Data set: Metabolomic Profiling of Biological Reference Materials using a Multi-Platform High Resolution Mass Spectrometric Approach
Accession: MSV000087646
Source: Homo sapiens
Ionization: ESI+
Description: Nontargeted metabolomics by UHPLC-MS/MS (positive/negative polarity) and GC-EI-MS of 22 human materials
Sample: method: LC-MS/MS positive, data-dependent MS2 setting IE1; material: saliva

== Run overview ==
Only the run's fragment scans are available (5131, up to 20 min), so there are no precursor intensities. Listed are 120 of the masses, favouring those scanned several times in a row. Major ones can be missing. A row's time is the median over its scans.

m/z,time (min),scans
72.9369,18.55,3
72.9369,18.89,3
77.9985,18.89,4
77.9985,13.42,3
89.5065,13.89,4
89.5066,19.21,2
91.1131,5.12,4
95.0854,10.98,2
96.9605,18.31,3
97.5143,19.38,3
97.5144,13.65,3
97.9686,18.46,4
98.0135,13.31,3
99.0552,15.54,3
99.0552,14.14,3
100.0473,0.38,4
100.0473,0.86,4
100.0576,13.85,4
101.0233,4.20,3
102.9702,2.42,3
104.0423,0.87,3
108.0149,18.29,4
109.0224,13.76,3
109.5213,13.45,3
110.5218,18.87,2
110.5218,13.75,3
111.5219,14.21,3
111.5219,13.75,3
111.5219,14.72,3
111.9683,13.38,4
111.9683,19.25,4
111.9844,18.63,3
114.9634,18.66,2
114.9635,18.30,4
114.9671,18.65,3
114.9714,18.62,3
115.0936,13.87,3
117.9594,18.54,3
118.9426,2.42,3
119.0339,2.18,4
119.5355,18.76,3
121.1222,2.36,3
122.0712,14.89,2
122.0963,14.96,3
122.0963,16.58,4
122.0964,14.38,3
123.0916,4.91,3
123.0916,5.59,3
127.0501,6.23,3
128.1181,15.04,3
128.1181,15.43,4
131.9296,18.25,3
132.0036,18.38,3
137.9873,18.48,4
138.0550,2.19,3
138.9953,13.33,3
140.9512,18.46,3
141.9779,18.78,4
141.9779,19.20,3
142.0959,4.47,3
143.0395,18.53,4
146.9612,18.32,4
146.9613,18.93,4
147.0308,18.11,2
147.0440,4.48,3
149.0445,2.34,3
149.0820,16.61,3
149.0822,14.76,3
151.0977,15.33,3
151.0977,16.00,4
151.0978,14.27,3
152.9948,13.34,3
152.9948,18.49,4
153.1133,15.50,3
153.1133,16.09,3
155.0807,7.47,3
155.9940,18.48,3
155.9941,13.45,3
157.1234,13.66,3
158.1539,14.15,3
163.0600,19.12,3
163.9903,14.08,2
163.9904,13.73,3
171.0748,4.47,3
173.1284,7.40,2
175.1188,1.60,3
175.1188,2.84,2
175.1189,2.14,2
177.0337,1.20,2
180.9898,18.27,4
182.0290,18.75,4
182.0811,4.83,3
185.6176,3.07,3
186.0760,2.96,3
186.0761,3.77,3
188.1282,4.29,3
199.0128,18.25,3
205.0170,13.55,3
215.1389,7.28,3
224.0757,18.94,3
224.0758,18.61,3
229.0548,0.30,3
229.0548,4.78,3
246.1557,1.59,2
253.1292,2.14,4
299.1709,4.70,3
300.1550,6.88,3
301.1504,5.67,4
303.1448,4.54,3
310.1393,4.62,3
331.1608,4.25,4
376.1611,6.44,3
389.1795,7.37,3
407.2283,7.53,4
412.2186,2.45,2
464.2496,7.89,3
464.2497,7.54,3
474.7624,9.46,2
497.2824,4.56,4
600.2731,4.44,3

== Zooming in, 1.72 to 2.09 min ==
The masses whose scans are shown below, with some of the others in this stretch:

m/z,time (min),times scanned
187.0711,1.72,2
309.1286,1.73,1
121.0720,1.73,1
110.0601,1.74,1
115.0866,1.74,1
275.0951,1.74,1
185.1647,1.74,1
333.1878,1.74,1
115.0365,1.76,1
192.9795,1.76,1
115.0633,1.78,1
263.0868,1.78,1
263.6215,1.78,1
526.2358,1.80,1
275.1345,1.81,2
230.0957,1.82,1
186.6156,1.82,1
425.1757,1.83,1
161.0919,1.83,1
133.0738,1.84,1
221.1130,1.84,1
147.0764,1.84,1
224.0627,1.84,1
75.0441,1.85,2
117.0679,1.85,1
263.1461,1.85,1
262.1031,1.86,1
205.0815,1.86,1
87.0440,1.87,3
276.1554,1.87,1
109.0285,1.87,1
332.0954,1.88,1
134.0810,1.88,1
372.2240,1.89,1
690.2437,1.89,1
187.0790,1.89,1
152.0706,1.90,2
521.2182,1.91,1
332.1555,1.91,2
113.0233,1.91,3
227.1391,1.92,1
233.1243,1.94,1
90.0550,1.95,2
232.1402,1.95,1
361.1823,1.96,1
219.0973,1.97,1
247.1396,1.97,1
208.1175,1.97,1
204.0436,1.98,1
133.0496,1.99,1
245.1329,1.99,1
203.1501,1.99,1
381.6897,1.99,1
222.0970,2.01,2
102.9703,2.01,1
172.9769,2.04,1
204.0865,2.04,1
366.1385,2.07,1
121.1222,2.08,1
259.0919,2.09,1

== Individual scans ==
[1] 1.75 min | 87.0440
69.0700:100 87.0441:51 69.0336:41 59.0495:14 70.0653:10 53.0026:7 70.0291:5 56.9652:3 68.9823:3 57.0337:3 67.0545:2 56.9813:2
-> Precursor loses H2O to 69.0336, CO to 59.0495. Fragments with one fitting formula: 69.0336 C4H5O+, 59.0495 C3H7O+. No formula scored well. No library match.

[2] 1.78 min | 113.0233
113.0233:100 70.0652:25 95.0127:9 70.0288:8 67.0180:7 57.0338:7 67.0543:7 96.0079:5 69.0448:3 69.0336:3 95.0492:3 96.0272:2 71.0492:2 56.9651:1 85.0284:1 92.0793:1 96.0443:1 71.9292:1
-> Precursor loses H2O to 95.0127, CO2 to 69.0336, CH2O2 to 67.0180. Fragments with one fitting formula: 95.0127 C5H3O2+, 85.0284 C4H5O2+, 69.0336 C4H5O+, 67.0180 C4H3O+, 57.0338 C3H5O+. No formula scored well. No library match.

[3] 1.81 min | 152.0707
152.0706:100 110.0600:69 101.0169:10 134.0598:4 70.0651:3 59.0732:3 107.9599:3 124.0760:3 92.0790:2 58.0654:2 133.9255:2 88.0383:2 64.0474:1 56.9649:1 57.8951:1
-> [M+H]+ of C8H9NO2, probably Acetaminophen, CC(=O)Nc1ccc(O)cc1. Confidence 0.71.
Peaks:
70.0651 C4H8N+ (C4H2O2 lost)
110.0600 C6H8NO+ (C2H2O lost)
134.0598 C8H8NO+ (H2O lost)
152.0706 C8H10NO2+ precursor
Candidates for C8H9NO2 [M+H]+, with the chance of each:
Acetaminophen, CC(=O)Nc1ccc(O)cc1 0.71
something else 0.29

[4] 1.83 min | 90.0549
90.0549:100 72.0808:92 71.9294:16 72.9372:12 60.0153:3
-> Composition C3H8NO2+; not identified further. May be an in-source fragment.

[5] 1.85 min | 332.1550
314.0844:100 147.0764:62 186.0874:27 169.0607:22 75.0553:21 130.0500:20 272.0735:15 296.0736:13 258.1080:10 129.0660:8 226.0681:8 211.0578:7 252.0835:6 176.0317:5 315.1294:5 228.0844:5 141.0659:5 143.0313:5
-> C12H22N5O6+; most likely C12H21N5O6 as [M+H]+. No structure assigned. A better scan would help confirm this. Confidence 0.77.
Peaks:
75.0553 C2H7N2O+
129.0660 C5H9N2O2+
130.0500 C5H8NO3+
141.0659 C6H9N2O2+
147.0764 C5H11N2O3+
169.0607 C7H9N2O3+
186.0874 C7H12N3O3+
258.1080 C10H16N3O5+ (C2H6N2O lost)
315.1294 C12H19N4O6+ (NH3 lost)
Candidates for C12H21N5O6 [M+H]+, with the chance of each:
Gln-Gln-Gly, NC(=O)CCC(N)C(=O)NC(CCC(N)=O)C(=O)NCC(=O)O 0.25
something else 0.75

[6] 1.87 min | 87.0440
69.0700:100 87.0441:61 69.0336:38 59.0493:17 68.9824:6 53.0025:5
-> Composition C4H7O2+; not identified further. A better scan would help confirm this.

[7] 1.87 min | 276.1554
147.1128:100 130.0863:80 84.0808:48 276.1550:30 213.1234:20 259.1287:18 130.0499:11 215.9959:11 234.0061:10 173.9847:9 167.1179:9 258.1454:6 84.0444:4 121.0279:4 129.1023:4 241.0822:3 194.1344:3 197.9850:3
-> Level 2: C11H21N3O5 | [M+H]+ | NC(CCCCNC(=O)CCC(N)C(=O)O)C(=O)O. Compound class: Organic acids and derivatives > Carboxylic acids and derivatives.
Peaks:
84.0444 C4H6NO+
84.0808 C5H10N+
129.1023 C6H13N2O+
130.0499 C5H8NO3+ (piece *C(=O)CCC(N)C(=O)O)
130.0863 C6H12NO2+ (piece *CCCCC(N)C(=O)O)
147.1128 C6H15N2O2+ (piece *NCCCCC(N)C(=O)O)
167.1179 C9H15N2O+
213.1234 C10H17N2O3+ (CH5NO2 lost)
258.1454 C11H20N3O4+ (H2O lost)
259.1287 C11H19N2O5+ (NH3 lost)
276.1550 C11H22N3O5+ precursor

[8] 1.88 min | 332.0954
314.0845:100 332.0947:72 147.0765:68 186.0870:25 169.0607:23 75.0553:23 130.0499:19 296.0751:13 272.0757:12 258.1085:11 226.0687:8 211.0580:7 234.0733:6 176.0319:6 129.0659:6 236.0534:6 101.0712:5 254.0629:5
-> Tentatively N-acetylneuraminate, CC(=O)NC1C(O)CC(O)(C(=O)O)OC1C(O)C(O)CO (C11H19NO9, [M+Na]+). Confidence 0.56.
Peaks:
130.0499 C5H8NO3+
211.0580 C8H12NaO5+
226.0687 C8H13NNaO5+
254.0629 C9H13NNaO6+ (C2H6O3 lost)
272.0757 C11H14NO7+
314.0845 C11H17NNaO8+ (H2O lost)
332.0947 C11H19NNaO9+ precursor
Candidates for C11H19NO9 [M+Na]+, with the chance of each:
N-acetylneuraminate, CC(=O)NC1C(O)CC(O)(C(=O)O)OC1C(O)C(O)CO 0.56
something else 0.44

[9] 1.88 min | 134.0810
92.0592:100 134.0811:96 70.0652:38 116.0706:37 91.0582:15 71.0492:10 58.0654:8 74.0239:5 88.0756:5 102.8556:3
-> Composition C5H12NO3+; not identified further. A better scan would help confirm this.

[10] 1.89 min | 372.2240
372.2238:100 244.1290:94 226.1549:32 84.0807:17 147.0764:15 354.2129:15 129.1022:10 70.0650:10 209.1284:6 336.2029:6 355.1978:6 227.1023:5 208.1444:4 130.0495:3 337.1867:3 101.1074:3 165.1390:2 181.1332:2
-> [M+H]+ of C16H29N5O5; a weak lead is Lys-Pro-Gln, NCCCCC(N)C(=O)N1CCCC1C(=O)NC(CCC(N)=O)C(=O)O or something close to it. Confidence 0.54. Class: Polypeptides.
Peaks:
70.0650 C4H8N+
84.0807 C5H10N+
129.1022 C6H13N2O+
147.0764 C5H11N2O3+
208.1444 C11H18N3O+
209.1284 C11H17N2O2+
226.1549 C11H20N3O2+
227.1023 C10H15N2O4+
244.1290 C10H18N3O4+
336.2029 C16H26N5O3+ (2 H2O lost)
354.2129 C16H28N5O4+ (H2O lost)
355.1978 C16H27N4O5+ (NH3 lost)
372.2238 C16H30N5O5+ precursor

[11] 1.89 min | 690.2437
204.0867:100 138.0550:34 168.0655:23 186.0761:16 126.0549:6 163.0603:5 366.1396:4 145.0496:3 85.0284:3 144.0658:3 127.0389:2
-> Best ion formula, uncertain: C26H44NO20+. Confidence 0.82. Class: Organooxygen compounds.
Peaks:
126.0549 C6H8NO2+
138.0550 C7H8NO2+
163.0603 C6H11O5+
168.0655 C8H10NO3+
186.0761 C8H12NO4+
204.0867 C8H14NO5+
366.1396 C14H24NO10+

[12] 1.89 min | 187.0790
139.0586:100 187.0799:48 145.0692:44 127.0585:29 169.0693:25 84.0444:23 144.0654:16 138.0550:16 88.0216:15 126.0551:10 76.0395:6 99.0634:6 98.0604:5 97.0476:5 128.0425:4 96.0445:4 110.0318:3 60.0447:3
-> Composition C8H12NO4+; not identified further. What was isolated is the M+1 isotope of that ion.

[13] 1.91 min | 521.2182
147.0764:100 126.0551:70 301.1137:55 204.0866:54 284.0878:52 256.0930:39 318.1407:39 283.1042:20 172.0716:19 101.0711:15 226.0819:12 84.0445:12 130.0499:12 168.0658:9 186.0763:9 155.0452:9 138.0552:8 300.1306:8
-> Fragments with one fitting formula: 172.0716 C6H10N3O3+, 168.0658 C8H10NO3+, 155.0452 C6H7N2O3+, 147.0764 C5H11N2O3+, 138.0552 C7H8NO2+, 130.0499 C5H8NO3+, 126.0551 C6H8NO2+, 101.0711 C4H9N2O+, 84.0445 C4H6NO+. No formula scored well. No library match.

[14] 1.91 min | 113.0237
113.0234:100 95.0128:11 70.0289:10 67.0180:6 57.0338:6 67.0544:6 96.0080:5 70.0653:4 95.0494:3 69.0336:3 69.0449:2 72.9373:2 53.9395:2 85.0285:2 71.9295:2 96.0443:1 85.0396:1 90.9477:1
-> Precursor loses H2O to 95.0128, CO to 85.0285, CO2 to 69.0336, CH2O2 to 67.0180. Fragments with one fitting formula: 95.0128 C5H3O2+, 85.0285 C4H5O2+, 69.0336 C4H5O+, 67.0180 C4H3O+, 57.0338 C3H5O+. No formula scored well. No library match.

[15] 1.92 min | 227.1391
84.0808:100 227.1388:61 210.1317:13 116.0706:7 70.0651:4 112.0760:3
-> C11H19N2O3+; most likely C11H18N2O3 as [M+H]+. No structure assigned. Confidence 0.82. Class: Carboxylic acids and derivatives.
Peaks:
84.0808 C5H10N+
116.0706 C5H10NO2+
227.1388 C11H19N2O3+ precursor
Candidates for C11H18N2O3 [M+H]+, with the chance of each:
NC1(C(=O)N2CCCC2C(=O)O)CCCC1 0.11
something else 0.89

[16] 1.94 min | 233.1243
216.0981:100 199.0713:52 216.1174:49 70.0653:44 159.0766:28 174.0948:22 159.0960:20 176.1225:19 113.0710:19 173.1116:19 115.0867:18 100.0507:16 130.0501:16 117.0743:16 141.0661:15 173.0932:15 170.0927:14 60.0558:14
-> C8H17N4O4+; most likely C8H16N4O4 as [M+H]+. No structure assigned. Confidence 0.76. Class: Carboxylic acids and derivatives.
Peaks:
70.0653 C4H8N+
100.0507 C3H6N3O+
113.0710 C5H9N2O+
115.0867 C5H11N2O+
130.0501 C5H8NO3+
141.0661 C6H9N2O2+ (C2H8N2O2 lost)
159.0766 C6H11N2O3+ (C2H6N2O lost)
170.0927 C7H12N3O2+ (CH5NO2 lost)
216.0981 C8H14N3O4+ (NH3 lost)

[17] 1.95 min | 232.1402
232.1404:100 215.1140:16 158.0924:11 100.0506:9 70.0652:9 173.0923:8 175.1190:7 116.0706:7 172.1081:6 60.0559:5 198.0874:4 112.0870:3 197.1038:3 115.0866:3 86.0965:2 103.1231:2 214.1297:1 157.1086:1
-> Composition C8H18N5O3+; not identified further. Confidence 1.00. Class: Carboxylic acids and derivatives.
Peaks:
70.0652 C4H8N+
86.0965 C5H12N+
100.0506 C3H6N3O+
103.1231 C5H15N2+
112.0870 C5H10N3+
115.0866 C5H11N2O+
116.0706 C5H10NO2+
157.1086 C6H13N4O+ (C2H5NO2 lost)
158.0924 C6H12N3O2+ (C2H6N2O lost)
172.1081 C7H14N3O2+ (CH4N2O lost)
173.0923 C7H13N2O3+ (CH5N3 lost)
175.1190 C6H15N4O2+ (C2H3NO lost)
197.1038 C8H13N4O2+ (H2O + NH3 lost)
214.1297 C8H16N5O2+ (H2O lost)
215.1140 C8H15N4O3+ (NH3 lost)
232.1404 C8H18N5O3+ precursor

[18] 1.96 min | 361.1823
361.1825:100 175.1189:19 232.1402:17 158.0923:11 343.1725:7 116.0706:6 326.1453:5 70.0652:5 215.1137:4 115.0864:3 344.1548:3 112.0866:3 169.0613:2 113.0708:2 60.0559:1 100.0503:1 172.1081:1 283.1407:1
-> C13H25N6O6+; most likely C13H24N6O6 as [M+H]+. No structure assigned. Confidence 0.89.
Peaks:
70.0652 C4H8N+
100.0503 C3H6N3O+
112.0866 C5H10N3+
113.0708 C5H9N2O+
115.0864 C5H11N2O+
116.0706 C5H10NO2+
158.0923 C6H12N3O2+
169.0613 C7H9N2O3+
172.1081 C7H14N3O2+
175.1189 C6H15N4O2+
215.1137 C8H15N4O3+
232.1402 C8H18N5O3+
283.1407 C12H19N4O4+ (CH6N2O2 lost)
326.1453 C13H20N5O5+ (H2O + NH3 lost)
343.1725 C13H23N6O5+ (H2O lost)
361.1825 C13H25N6O6+ precursor

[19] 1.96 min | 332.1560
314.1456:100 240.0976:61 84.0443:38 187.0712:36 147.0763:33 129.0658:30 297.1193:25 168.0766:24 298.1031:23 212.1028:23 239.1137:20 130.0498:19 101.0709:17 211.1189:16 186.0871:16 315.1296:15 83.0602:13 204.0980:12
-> [M+H]+ of C12H21N5O6; a weak lead is Gln-Gln-Gly, NC(=O)CCC(N)C(=O)NC(CCC(N)=O)C(=O)NCC(=O)O or something close to it. Confidence 0.52.
Peaks:
83.0602 C4H7N2+
84.0443 C4H6NO+
101.0709 C4H9N2O+
129.0658 C5H9N2O2+
130.0498 C5H8NO3+
147.0763 C5H11N2O3+
168.0766 C7H10N3O2+
186.0871 C7H12N3O3+
187.0712 C7H11N2O4+
204.0980 C7H14N3O4+
211.1189 C9H15N4O2+
212.1028 C9H14N3O3+
239.1137 C10H15N4O3+ (C2H7NO3 lost)
240.0976 C10H14N3O4+ (C2H8N2O2 lost)
297.1193 C12H17N4O5+ (H2O + NH3 lost)
314.1456 C12H20N5O5+ (H2O lost)
315.1296 C12H19N4O6+ (NH3 lost)
Candidates for C12H21N5O6 [M+H]+, with the chance of each:
Gln-Gln-Gly, NC(=O)CCC(N)C(=O)NC(CCC(N)=O)C(=O)NCC(=O)O 0.35
something else 0.65

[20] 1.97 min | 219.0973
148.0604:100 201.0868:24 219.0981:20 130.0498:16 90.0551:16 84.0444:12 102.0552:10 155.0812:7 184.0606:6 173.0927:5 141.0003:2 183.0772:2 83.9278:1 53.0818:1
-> Likely Alanine glutamate, CC(N)C(=O)NC(CCC(=O)O)C(=O)O or a close isomer (C8H14N2O5, [M+H]+). Confidence 0.80. Class: Carboxylic acids and derivatives.
Peaks:
84.0444 C4H6NO+
90.0551 C3H8NO2+
102.0552 C4H8NO2+
130.0498 C5H8NO3+ (C3H7NO2 lost)
148.0604 C5H10NO4+ (C3H5NO lost)
155.0812 C7H11N2O2+ (CH2O2 + H2O lost)
173.0927 C7H13N2O3+ (CH2O2 lost)
184.0606 C8H10NO4+ (H2O + NH3 lost)
201.0868 C8H13N2O4+ (H2O lost)
219.0981 C8H15N2O5+ precursor

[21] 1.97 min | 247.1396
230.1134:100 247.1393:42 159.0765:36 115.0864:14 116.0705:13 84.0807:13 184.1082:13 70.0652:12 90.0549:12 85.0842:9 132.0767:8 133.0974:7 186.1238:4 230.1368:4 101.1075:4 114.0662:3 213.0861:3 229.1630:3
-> C9H19N4O4+; most likely C9H18N4O4 as [M+H]+. No structure assigned. Confidence 0.84. Class: Carboxylic acids and derivatives.
Peaks:
70.0652 C4H8N+
84.0807 C5H10N+
90.0549 C3H8NO2+
115.0864 C5H11N2O+
116.0705 C5H10NO2+
132.0767 C4H10N3O2+
133.0974 C5H13N2O2+
159.0765 C6H11N2O3+ (C3H8N2O lost)
184.1082 C8H14N3O2+ (CH5NO2 lost)
186.1238 C8H16N3O2+ (CH3NO2 lost)
230.1134 C9H16N3O4+ (NH3 lost)
247.1393 C9H19N4O4+ precursor

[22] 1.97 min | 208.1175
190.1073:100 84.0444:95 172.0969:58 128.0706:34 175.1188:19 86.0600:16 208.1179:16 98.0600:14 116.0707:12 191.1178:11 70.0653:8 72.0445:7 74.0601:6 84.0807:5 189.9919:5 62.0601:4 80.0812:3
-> C8H18NO5+; most likely C8H17NO5 as [M+H]+. No structure assigned. Confidence 0.95.
Peaks:
62.0601 C2H8NO+
70.0653 C4H8N+
72.0445 C3H6NO+
74.0601 C3H8NO+
84.0444 C4H6NO+
84.0807 C5H10N+
86.0600 C4H8NO+
98.0600 C5H8NO+
116.0707 C5H10NO2+ (C3H8O3 lost)
128.0706 C6H10NO2+
172.0969 C8H14NO3+ (2 H2O lost)
190.1073 C8H16NO4+ (H2O lost)
208.1179 C8H18NO5+ precursor

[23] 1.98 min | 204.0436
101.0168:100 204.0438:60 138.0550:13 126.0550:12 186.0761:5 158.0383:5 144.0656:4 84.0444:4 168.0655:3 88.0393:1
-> C6H10N3O3S+; most likely C6H9N3O3S as [M+H]+. No structure assigned. Confidence 0.94. Class: Carboxylic acids and derivatives.
Peaks:
101.0168 C3H5N2S+
126.0550 C6H8NO2+ (H2N2OS lost)
144.0656 C6H10NO3+ (N2S lost)
158.0383 C5H8N3OS+ (CH2O2 lost)
204.0438 C6H10N3O3S+ precursor
Candidates for C6H9N3O3S [M+H]+, with the chance of each:
NC1=NC(C(=O)NCC(=O)O)CS1 (in silico) 0.14
something else 0.86

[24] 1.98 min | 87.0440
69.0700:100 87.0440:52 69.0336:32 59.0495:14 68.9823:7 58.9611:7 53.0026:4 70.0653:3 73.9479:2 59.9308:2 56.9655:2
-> Composition C4H7O2+; not identified further. A better scan would help confirm this.

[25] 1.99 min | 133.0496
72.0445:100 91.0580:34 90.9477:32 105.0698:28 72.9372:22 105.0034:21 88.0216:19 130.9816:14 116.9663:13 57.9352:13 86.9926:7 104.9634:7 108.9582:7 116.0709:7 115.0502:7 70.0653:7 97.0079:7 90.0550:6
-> Composition C5H9O4+; not identified further. A better scan would help confirm this. Much of the strong signal is not assigned to this ion.

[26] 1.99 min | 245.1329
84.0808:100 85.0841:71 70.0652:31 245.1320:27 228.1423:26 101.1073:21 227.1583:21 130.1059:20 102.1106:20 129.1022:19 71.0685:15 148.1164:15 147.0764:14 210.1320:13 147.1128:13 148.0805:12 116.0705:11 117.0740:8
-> Best ion formula, uncertain: C10H18N3O4+. What was isolated is the M+1 isotope of that ion.

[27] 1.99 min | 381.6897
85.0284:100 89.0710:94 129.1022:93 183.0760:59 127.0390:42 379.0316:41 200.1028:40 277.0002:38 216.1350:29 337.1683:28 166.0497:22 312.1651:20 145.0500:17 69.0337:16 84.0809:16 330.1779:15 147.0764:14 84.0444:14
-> Fragments with one fitting formula: 147.0764 C5H11N2O3+, 129.1022 C6H13N2O+, 127.0390 C6H7O3+, 89.0710 C3H9N2O+, 85.0284 C4H5O2+, 84.0809 C5H10N+, 84.0444 C4H6NO+, 69.0337 C4H5O+. No formula scored well. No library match.

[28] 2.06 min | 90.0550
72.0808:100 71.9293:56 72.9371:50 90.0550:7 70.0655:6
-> Best ion formula, uncertain: C3H8NO2+. Much of the strong signal is not assigned to this ion.

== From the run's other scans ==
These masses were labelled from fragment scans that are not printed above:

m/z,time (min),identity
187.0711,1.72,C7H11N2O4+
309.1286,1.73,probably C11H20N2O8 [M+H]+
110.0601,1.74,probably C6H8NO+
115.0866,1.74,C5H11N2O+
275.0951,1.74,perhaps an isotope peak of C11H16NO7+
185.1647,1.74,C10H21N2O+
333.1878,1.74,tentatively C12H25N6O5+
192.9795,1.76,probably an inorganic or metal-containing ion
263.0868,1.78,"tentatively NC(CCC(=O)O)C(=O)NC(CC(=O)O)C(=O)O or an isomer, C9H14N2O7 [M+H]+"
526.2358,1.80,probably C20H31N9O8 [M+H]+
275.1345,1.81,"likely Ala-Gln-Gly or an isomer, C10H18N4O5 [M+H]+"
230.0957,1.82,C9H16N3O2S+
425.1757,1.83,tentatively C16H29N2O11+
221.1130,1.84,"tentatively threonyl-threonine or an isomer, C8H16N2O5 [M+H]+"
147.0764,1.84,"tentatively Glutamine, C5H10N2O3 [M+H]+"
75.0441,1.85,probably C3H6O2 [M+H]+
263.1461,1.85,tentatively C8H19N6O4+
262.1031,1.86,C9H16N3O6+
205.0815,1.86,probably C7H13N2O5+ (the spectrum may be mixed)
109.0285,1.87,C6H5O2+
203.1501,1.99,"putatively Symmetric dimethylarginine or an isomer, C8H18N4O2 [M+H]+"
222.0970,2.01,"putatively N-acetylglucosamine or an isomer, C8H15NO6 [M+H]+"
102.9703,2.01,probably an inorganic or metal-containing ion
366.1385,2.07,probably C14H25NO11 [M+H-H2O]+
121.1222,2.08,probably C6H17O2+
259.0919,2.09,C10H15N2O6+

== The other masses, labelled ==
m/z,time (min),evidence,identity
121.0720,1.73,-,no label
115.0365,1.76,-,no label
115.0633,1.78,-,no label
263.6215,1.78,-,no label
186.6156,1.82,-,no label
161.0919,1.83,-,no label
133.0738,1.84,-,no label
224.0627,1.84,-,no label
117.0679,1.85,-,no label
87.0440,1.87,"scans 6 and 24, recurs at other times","probably C4H7O2+ (perhaps background, or a peak's tail)"
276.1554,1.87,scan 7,"putatively NC(CCCCNC(=O)CCC(N)C(=O)O)C(=O)O, C11H21N3O5 [M+H]+"
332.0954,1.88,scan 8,"tentatively N-acetylneuraminate, C11H19NO9 [M+Na]+"
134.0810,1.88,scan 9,probably C5H12NO3+
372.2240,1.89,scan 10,"tentatively Lys-Pro-Gln or an isomer, C16H29N5O5 [M+H]+"
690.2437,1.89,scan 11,tentatively C26H44NO20+
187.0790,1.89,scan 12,perhaps an isotope peak of C8H12NO4+
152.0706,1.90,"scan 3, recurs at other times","likely Acetaminophen, C8H9NO2 [M+H]+ (perhaps background, or a peak's tail)"
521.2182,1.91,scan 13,no label
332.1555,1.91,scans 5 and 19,"tentatively Gln-Gln-Gly or an isomer, C12H21N5O6 [M+H]+"
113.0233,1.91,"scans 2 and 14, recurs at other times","no label (perhaps background, or a peak's tail)"
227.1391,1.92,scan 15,probably C11H18N2O3 [M+H]+
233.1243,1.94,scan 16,probably C8H16N4O4 [M+H]+
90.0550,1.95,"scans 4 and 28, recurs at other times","probably C3H8NO2+ (perhaps background, or a peak's tail)"
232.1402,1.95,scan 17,C8H18N5O3+
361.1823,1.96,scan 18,probably C13H24N6O6 [M+H]+
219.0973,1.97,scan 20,"likely Alanine glutamate or an isomer, C8H14N2O5 [M+H]+"
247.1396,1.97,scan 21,probably C9H18N4O4 [M+H]+
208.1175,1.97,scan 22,probably C8H17NO5 [M+H]+
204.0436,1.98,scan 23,probably C6H9N3O3S [M+H]+
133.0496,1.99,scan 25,probably C5H9O4+ (the spectrum may be mixed)
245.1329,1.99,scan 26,perhaps an isotope peak of C10H18N3O4+
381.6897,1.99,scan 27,no label
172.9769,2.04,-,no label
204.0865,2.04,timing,probably [M+H-H2O]+ of the molecule that gives 222.0970 (putatively N-acetylglucosamine or an isomer)

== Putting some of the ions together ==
- At 2.01 min, 2 masses probably come from one molecule, putatively N-acetylglucosamine or an isomer (C8H15NO6): 222.0970 [M+H]+ and 204.0865 [M+H-H2O]+.